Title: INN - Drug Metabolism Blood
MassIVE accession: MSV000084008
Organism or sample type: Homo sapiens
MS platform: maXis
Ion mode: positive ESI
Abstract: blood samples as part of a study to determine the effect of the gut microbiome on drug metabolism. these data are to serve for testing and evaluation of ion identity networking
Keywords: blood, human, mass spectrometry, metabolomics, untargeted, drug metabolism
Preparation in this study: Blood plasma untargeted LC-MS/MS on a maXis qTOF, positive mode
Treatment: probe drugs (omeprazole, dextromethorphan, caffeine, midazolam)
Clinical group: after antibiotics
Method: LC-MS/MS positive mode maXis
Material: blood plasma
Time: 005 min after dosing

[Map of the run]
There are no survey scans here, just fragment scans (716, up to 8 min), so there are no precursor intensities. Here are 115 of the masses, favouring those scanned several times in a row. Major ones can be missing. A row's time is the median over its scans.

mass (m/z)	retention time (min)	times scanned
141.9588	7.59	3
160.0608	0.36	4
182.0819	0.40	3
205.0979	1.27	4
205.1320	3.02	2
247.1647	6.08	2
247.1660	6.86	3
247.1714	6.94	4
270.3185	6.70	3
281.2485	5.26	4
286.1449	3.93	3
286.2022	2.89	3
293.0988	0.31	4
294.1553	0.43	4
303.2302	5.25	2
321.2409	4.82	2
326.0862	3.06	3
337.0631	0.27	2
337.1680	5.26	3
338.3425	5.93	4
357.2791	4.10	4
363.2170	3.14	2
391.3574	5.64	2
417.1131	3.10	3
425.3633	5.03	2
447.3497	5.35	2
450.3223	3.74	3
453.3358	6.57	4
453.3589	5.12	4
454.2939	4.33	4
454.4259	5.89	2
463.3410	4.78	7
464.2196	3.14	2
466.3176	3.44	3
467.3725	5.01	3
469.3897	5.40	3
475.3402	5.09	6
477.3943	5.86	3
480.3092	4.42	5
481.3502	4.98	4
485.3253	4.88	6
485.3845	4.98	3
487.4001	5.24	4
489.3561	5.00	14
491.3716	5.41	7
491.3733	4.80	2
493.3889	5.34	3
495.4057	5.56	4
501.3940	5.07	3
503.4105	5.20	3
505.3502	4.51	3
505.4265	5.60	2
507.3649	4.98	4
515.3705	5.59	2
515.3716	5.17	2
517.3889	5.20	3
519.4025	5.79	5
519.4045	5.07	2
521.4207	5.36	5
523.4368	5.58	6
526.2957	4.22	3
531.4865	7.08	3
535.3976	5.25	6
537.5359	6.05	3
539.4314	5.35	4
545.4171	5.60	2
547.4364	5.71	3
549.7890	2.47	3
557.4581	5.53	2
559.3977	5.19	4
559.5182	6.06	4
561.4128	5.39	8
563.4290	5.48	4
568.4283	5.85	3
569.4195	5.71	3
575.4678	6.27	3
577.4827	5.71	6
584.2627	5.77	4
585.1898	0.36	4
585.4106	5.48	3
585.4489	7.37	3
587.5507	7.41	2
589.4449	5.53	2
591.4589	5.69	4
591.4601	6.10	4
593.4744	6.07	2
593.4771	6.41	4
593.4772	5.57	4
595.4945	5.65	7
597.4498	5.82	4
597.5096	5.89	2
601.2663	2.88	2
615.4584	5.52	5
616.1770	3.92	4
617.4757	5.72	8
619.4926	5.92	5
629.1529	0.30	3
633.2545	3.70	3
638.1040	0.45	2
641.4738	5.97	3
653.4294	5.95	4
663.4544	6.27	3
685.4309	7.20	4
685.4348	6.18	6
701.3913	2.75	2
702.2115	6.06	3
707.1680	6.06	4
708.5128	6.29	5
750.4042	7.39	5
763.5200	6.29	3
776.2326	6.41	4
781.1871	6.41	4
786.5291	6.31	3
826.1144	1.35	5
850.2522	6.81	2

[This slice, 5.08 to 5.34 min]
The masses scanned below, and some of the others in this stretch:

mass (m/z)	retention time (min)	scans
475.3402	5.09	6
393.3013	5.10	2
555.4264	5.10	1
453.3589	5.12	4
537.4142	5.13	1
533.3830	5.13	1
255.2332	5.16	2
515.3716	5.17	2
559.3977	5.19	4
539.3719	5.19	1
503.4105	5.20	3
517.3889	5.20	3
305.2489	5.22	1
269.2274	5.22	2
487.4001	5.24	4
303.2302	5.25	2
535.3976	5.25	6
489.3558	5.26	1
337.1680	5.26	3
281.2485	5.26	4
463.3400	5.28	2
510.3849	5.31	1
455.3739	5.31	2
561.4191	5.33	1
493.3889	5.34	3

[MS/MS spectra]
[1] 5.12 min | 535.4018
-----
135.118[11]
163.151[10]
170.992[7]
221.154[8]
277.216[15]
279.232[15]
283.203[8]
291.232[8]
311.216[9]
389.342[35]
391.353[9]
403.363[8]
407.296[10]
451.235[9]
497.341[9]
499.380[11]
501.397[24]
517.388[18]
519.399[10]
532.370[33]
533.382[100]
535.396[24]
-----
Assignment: Tentative composition C32H55O6+. A better scan would help confirm this.

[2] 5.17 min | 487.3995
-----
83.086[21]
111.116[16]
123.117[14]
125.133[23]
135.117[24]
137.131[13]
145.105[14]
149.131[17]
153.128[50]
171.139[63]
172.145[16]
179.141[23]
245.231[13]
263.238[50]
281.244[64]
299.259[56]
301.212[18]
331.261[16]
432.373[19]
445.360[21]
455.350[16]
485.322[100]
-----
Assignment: Likely formula C28H54O6 ([M+H]+, ion C28H55O6+). Likely class: Fatty Acyls. A better scan would help confirm this.
Assigned peaks:
- m/z 83.086 C6H11+
- m/z 111.116 C8H15+
- m/z 123.117 C9H15+
- m/z 125.133 C9H17+
- m/z 135.117 C10H15+
- m/z 137.131 C10H17+
- m/z 149.131 C11H17+
- m/z 153.128 C10H17O+
- m/z 171.139 C10H19O2+
- m/z 179.141 C12H19O+
- m/z 263.238 C18H31O+
- m/z 299.259 C18H35O3+

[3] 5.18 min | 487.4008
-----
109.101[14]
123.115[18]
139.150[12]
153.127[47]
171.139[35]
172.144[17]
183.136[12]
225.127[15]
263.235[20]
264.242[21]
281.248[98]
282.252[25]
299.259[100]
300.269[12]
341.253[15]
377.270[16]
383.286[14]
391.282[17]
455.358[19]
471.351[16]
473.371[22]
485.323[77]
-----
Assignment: Tentative composition C28H55O6+.
Assigned peaks:
- m/z 109.101 C8H13+
- m/z 139.150 C10H19+
- m/z 153.127 C10H17O+
- m/z 171.139 C10H19O2+
- m/z 183.136 C11H19O2+
- m/z 263.235 C18H31O+
- m/z 281.248 C18H33O2+
- m/z 299.259 C18H35O3+

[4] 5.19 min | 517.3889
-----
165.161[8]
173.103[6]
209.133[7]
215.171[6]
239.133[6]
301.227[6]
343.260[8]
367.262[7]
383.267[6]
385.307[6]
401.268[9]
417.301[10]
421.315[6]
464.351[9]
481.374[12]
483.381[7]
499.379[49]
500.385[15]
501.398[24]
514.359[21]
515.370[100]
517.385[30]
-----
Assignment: Tentative composition C32H53O5+.

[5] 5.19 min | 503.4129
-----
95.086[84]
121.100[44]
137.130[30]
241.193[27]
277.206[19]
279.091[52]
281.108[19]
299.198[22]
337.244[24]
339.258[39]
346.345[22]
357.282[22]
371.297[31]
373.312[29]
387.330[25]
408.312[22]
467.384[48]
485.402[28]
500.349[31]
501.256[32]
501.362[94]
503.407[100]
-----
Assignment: The ion is C32H55O4+. A better scan would help confirm this. Much of the strong signal is not assigned to this ion.

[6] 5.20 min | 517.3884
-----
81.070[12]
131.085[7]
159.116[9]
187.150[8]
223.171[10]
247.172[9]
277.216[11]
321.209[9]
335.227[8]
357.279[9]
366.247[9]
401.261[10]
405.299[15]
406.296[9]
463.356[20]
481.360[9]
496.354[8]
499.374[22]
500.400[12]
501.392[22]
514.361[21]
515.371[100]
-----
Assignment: Tentative composition C32H53O5+.

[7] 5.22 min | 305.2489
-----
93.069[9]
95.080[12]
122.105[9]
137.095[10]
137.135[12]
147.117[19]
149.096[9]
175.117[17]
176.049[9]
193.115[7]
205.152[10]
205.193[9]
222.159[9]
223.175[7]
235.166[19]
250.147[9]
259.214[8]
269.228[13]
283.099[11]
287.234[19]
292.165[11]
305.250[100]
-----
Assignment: Tentative composition C20H33O2+.

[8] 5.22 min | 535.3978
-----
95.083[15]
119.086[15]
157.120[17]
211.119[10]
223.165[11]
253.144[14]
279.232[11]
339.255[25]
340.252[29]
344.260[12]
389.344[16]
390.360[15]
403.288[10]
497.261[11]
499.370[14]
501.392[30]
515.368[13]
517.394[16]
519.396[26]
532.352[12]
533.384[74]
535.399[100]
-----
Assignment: Tentative composition C32H55O6+. A better scan would help confirm this.

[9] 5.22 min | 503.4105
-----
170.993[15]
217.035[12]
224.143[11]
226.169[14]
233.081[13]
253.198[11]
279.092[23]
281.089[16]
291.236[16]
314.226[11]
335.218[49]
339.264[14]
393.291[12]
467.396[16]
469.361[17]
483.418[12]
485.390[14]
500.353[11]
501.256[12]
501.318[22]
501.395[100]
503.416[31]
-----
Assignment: The ion is C32H55O4+. A better scan would help confirm this.

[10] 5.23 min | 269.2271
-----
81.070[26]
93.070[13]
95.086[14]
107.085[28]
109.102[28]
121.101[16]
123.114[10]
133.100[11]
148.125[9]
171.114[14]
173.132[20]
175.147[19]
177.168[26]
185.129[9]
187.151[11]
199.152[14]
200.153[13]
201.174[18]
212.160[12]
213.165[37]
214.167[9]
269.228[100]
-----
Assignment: Tentative composition C20H29+.
Assigned peaks:
- m/z 81.070 C6H9+
- m/z 93.070 C7H9+
- m/z 95.086 C7H11+
- m/z 107.085 C8H11+
- m/z 109.102 C8H13+
- m/z 121.101 C9H13+
- m/z 133.100 C10H13+
- m/z 173.132 C13H17+ (loss of C7H12)
- m/z 175.147 C13H19+ (loss of C7H10)
- m/z 213.165 C16H21+ (loss of C4H8)
- m/z 269.228 C20H29+ (precursor)
Ranked candidates:
- 5% CC1C=CC2(C)C(=CCC3C4CC=CC4(C)CCC32)C1 as [M+H]+
- 4% C=C1CCC2C3CCC4=CC(C)=CCC4C3CCC12C as [M+H]+
- 3% C=C1C=C(C=C(C)C=CC2=C(C)CCCC2(C)C)CC1 as [M+H]+
- 3% gibberosin L, C=C1CCC=C(C)CCC2C1CC2(C)C(=O)CC=C(C)C as [M+H-H2O]+
- 85% other

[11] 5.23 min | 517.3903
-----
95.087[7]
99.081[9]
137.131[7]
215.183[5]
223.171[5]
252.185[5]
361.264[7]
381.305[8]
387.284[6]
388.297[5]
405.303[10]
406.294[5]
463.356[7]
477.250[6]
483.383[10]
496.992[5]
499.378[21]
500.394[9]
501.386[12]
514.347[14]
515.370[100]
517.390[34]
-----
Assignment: Tentative composition C32H53O5+. A better scan would help confirm this.

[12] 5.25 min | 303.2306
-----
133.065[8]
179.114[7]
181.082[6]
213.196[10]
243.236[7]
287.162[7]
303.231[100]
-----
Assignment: The ion is C18H32NaO2+. Another ion of the same compound would help confirm this.

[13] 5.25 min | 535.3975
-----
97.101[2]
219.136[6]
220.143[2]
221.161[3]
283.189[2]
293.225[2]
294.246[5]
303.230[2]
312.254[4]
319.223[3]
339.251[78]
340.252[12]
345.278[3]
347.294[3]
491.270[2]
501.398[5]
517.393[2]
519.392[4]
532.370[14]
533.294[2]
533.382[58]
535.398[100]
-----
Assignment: Tentative composition C32H55O6+. A better scan would help confirm this.

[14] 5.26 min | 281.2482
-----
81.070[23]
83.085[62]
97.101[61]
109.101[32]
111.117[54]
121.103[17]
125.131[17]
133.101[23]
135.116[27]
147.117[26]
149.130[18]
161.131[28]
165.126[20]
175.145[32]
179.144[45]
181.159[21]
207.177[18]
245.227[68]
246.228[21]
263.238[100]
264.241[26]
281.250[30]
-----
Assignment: Likely formula C18H32O2 ([M+H]+, ion C18H33O2+). Likely class: Fatty Acyls.
Assigned peaks:
- m/z 81.070 C6H9+
- m/z 83.085 C6H11+
- m/z 97.101 C7H13+
- m/z 109.101 C8H13+
- m/z 111.117 C8H15+
- m/z 121.103 C9H13+
- m/z 125.131 C9H17+
- m/z 133.101 C10H13+
- m/z 135.116 C10H15+
- m/z 147.117 C11H15+
- m/z 165.126 C11H17O+
- m/z 179.144 C12H19O+
- m/z 181.159 C12H21O+
- m/z 207.177 C14H23O+ (loss of C4H10O)
- m/z 245.227 C18H29+ (loss of 2 H2O)
- m/z 263.238 C18H31O+ (loss of H2O)
- m/z 281.250 C18H33O2+ (precursor)

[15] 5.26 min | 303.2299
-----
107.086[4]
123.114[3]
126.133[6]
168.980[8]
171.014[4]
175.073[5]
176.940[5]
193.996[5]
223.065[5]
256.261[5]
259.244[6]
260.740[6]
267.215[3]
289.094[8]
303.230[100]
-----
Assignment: Comes out with scan 14, and the two masses fit one molecule, C18H32O2, as [M+H]+ there and [M+Na]+ here. The ion is then C18H32NaO2+.

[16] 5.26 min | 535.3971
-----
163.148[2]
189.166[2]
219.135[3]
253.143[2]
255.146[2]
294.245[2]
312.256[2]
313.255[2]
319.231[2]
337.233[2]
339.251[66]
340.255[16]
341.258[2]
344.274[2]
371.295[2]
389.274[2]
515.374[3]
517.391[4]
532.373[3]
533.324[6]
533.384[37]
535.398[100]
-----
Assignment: Tentative composition C32H55O6+. A better scan would help confirm this.
Assigned peaks:
- m/z 339.251 C20H35O4+
- m/z 517.391 C32H53O5+ (loss of H2O)
- m/z 535.398 C32H55O6+ (precursor)

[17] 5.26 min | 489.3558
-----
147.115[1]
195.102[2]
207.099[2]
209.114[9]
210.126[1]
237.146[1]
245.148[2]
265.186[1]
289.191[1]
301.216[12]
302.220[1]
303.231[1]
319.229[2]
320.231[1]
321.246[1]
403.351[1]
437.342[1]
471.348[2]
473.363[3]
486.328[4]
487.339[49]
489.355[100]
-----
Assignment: Tentative composition C30H49O5+. A better scan would help confirm this.

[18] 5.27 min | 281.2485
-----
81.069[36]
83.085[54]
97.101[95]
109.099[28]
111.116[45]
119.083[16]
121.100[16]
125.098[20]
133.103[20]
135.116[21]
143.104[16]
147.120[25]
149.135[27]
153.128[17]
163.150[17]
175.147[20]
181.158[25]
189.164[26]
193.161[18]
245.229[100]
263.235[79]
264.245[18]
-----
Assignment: Tentatively the lipid FA 18:2 (C18H32O2, [M+H]+).
Assigned peaks:
- m/z 81.069 C6H9+
- m/z 83.085 C6H11+
- m/z 97.101 C7H13+
- m/z 111.116 C8H15+
- m/z 121.100 C9H13+
- m/z 133.103 C10H13+
- m/z 135.116 C10H15+
- m/z 153.128 C10H17O+
- m/z 163.150 C12H19+
- m/z 181.158 C12H21O+
- m/z 193.161 C13H21O+ (loss of C5H12O)
- m/z 245.229 C18H29+ (loss of 2 H2O)
- m/z 263.235 C18H31O+ (loss of H2O)

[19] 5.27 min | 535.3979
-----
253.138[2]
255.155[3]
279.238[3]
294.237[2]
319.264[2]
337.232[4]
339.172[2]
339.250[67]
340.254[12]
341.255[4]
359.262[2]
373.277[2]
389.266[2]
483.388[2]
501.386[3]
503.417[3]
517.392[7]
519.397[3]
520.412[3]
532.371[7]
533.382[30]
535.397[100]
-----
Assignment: Tentative composition C32H55O6+. A better scan would help confirm this.
Assigned peaks:
- m/z 339.250 C20H35O4+
- m/z 517.392 C32H53O5+ (loss of H2O)
- m/z 535.397 C32H55O6+ (precursor)

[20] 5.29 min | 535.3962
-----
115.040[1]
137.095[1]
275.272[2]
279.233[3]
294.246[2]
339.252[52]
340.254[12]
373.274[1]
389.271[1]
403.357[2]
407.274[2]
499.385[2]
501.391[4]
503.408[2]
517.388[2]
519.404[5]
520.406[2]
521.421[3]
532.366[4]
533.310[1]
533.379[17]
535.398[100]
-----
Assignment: Tentative composition C32H55O6+. A better scan would help confirm this.
Assigned peaks:
- m/z 279.233 C18H31O2+
- m/z 339.252 C20H35O4+
- m/z 517.388 C32H53O5+ (loss of H2O)
- m/z 535.398 C32H55O6+ (precursor)

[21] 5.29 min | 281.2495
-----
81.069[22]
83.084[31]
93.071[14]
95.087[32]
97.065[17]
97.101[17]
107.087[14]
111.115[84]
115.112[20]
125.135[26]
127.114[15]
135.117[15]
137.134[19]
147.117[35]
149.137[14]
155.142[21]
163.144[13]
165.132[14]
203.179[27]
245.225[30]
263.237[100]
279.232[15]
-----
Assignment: Tentatively the lipid FA 18:2 (C18H32O2, [M+H]+).
Assigned peaks:
- m/z 81.069 C6H9+
- m/z 83.084 C6H11+
- m/z 93.071 C7H9+
- m/z 95.087 C7H11+
- m/z 97.065 C6H9O+
- m/z 97.101 C7H13+
- m/z 107.087 C8H11+
- m/z 111.115 C8H15+
- m/z 115.112 C7H15O+
- m/z 135.117 C10H15+
- m/z 137.134 C10H17+
- m/z 147.117 C11H15+
- m/z 155.142 C10H19O+
- m/z 203.179 C15H23+
- m/z 245.225 C18H29+ (loss of 2 H2O)
- m/z 263.237 C18H31O+ (loss of H2O)

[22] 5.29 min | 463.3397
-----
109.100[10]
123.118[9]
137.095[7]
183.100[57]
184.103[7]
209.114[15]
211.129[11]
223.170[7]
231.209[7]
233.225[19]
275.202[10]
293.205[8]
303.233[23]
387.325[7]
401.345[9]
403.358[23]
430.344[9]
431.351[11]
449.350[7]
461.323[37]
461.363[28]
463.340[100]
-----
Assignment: Small ions: 123.118 C9H15+. No confident formula. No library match.

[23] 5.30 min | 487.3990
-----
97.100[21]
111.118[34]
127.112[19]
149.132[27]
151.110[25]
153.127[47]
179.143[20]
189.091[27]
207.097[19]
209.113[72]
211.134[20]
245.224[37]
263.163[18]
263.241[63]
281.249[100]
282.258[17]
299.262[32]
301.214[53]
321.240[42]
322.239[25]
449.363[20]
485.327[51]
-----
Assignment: Tentative composition C28H55O6+.
Assigned peaks:
- m/z 97.100 C7H13+
- m/z 111.118 C8H15+
- m/z 127.112 C8H15O+
- m/z 149.132 C11H17+
- m/z 151.110 C10H15O+
- m/z 153.127 C10H17O+
- m/z 179.143 C12H19O+
- m/z 189.091 C12H13O2+
- m/z 211.134 C12H19O3+
- m/z 245.224 C18H29+
- m/z 263.163 C16H23O3+
- m/z 281.249 C18H33O2+
- m/z 299.262 C18H35O3+
Ranked candidates for C28H54O6 [M+H]+:
- 14% CCCCCCCCC(OC(=O)CC(C)CCCC(C)(C)O)C(O)CCCCCCCC(=O)O
- 4% CCCCCCCCC(O)C(CCCCCCCC(=O)O)OC(=O)CC(C)CCCC(C)(C)O
- 82% other

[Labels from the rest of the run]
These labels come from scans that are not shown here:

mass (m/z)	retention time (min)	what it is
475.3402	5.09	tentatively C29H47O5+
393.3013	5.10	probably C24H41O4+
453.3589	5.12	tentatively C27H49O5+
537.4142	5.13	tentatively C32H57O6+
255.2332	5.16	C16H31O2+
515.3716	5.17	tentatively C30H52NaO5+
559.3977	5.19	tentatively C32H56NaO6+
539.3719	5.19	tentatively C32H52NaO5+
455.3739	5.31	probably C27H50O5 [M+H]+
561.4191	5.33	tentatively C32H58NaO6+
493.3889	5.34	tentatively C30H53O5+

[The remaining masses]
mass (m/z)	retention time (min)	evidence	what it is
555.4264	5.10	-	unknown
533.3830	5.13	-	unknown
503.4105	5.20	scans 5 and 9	probably C32H55O4+ (the spectrum may be mixed)
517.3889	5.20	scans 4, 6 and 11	tentatively C32H53O5+
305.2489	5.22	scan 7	tentatively C20H33O2+
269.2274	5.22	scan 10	tentatively C20H29+
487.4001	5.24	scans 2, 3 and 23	probably C28H54O6 [M+H]+
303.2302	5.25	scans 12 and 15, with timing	probably [M+Na]+ of the molecule that gives 281.2485 (tentatively FA 18:2)
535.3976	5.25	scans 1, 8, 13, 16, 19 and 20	tentatively C32H55O6+
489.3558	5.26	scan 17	tentatively C30H49O5+
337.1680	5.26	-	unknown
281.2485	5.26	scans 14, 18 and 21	tentatively FA 18:2, C18H32O2 [M+H]+
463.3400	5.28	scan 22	unknown
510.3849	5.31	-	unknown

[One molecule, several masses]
- At 5.26 min, 2 masses probably come from one molecule, tentatively FA 18:2 (C18H32O2): 281.2485 [M+H]+ and 303.2302 [M+Na]+.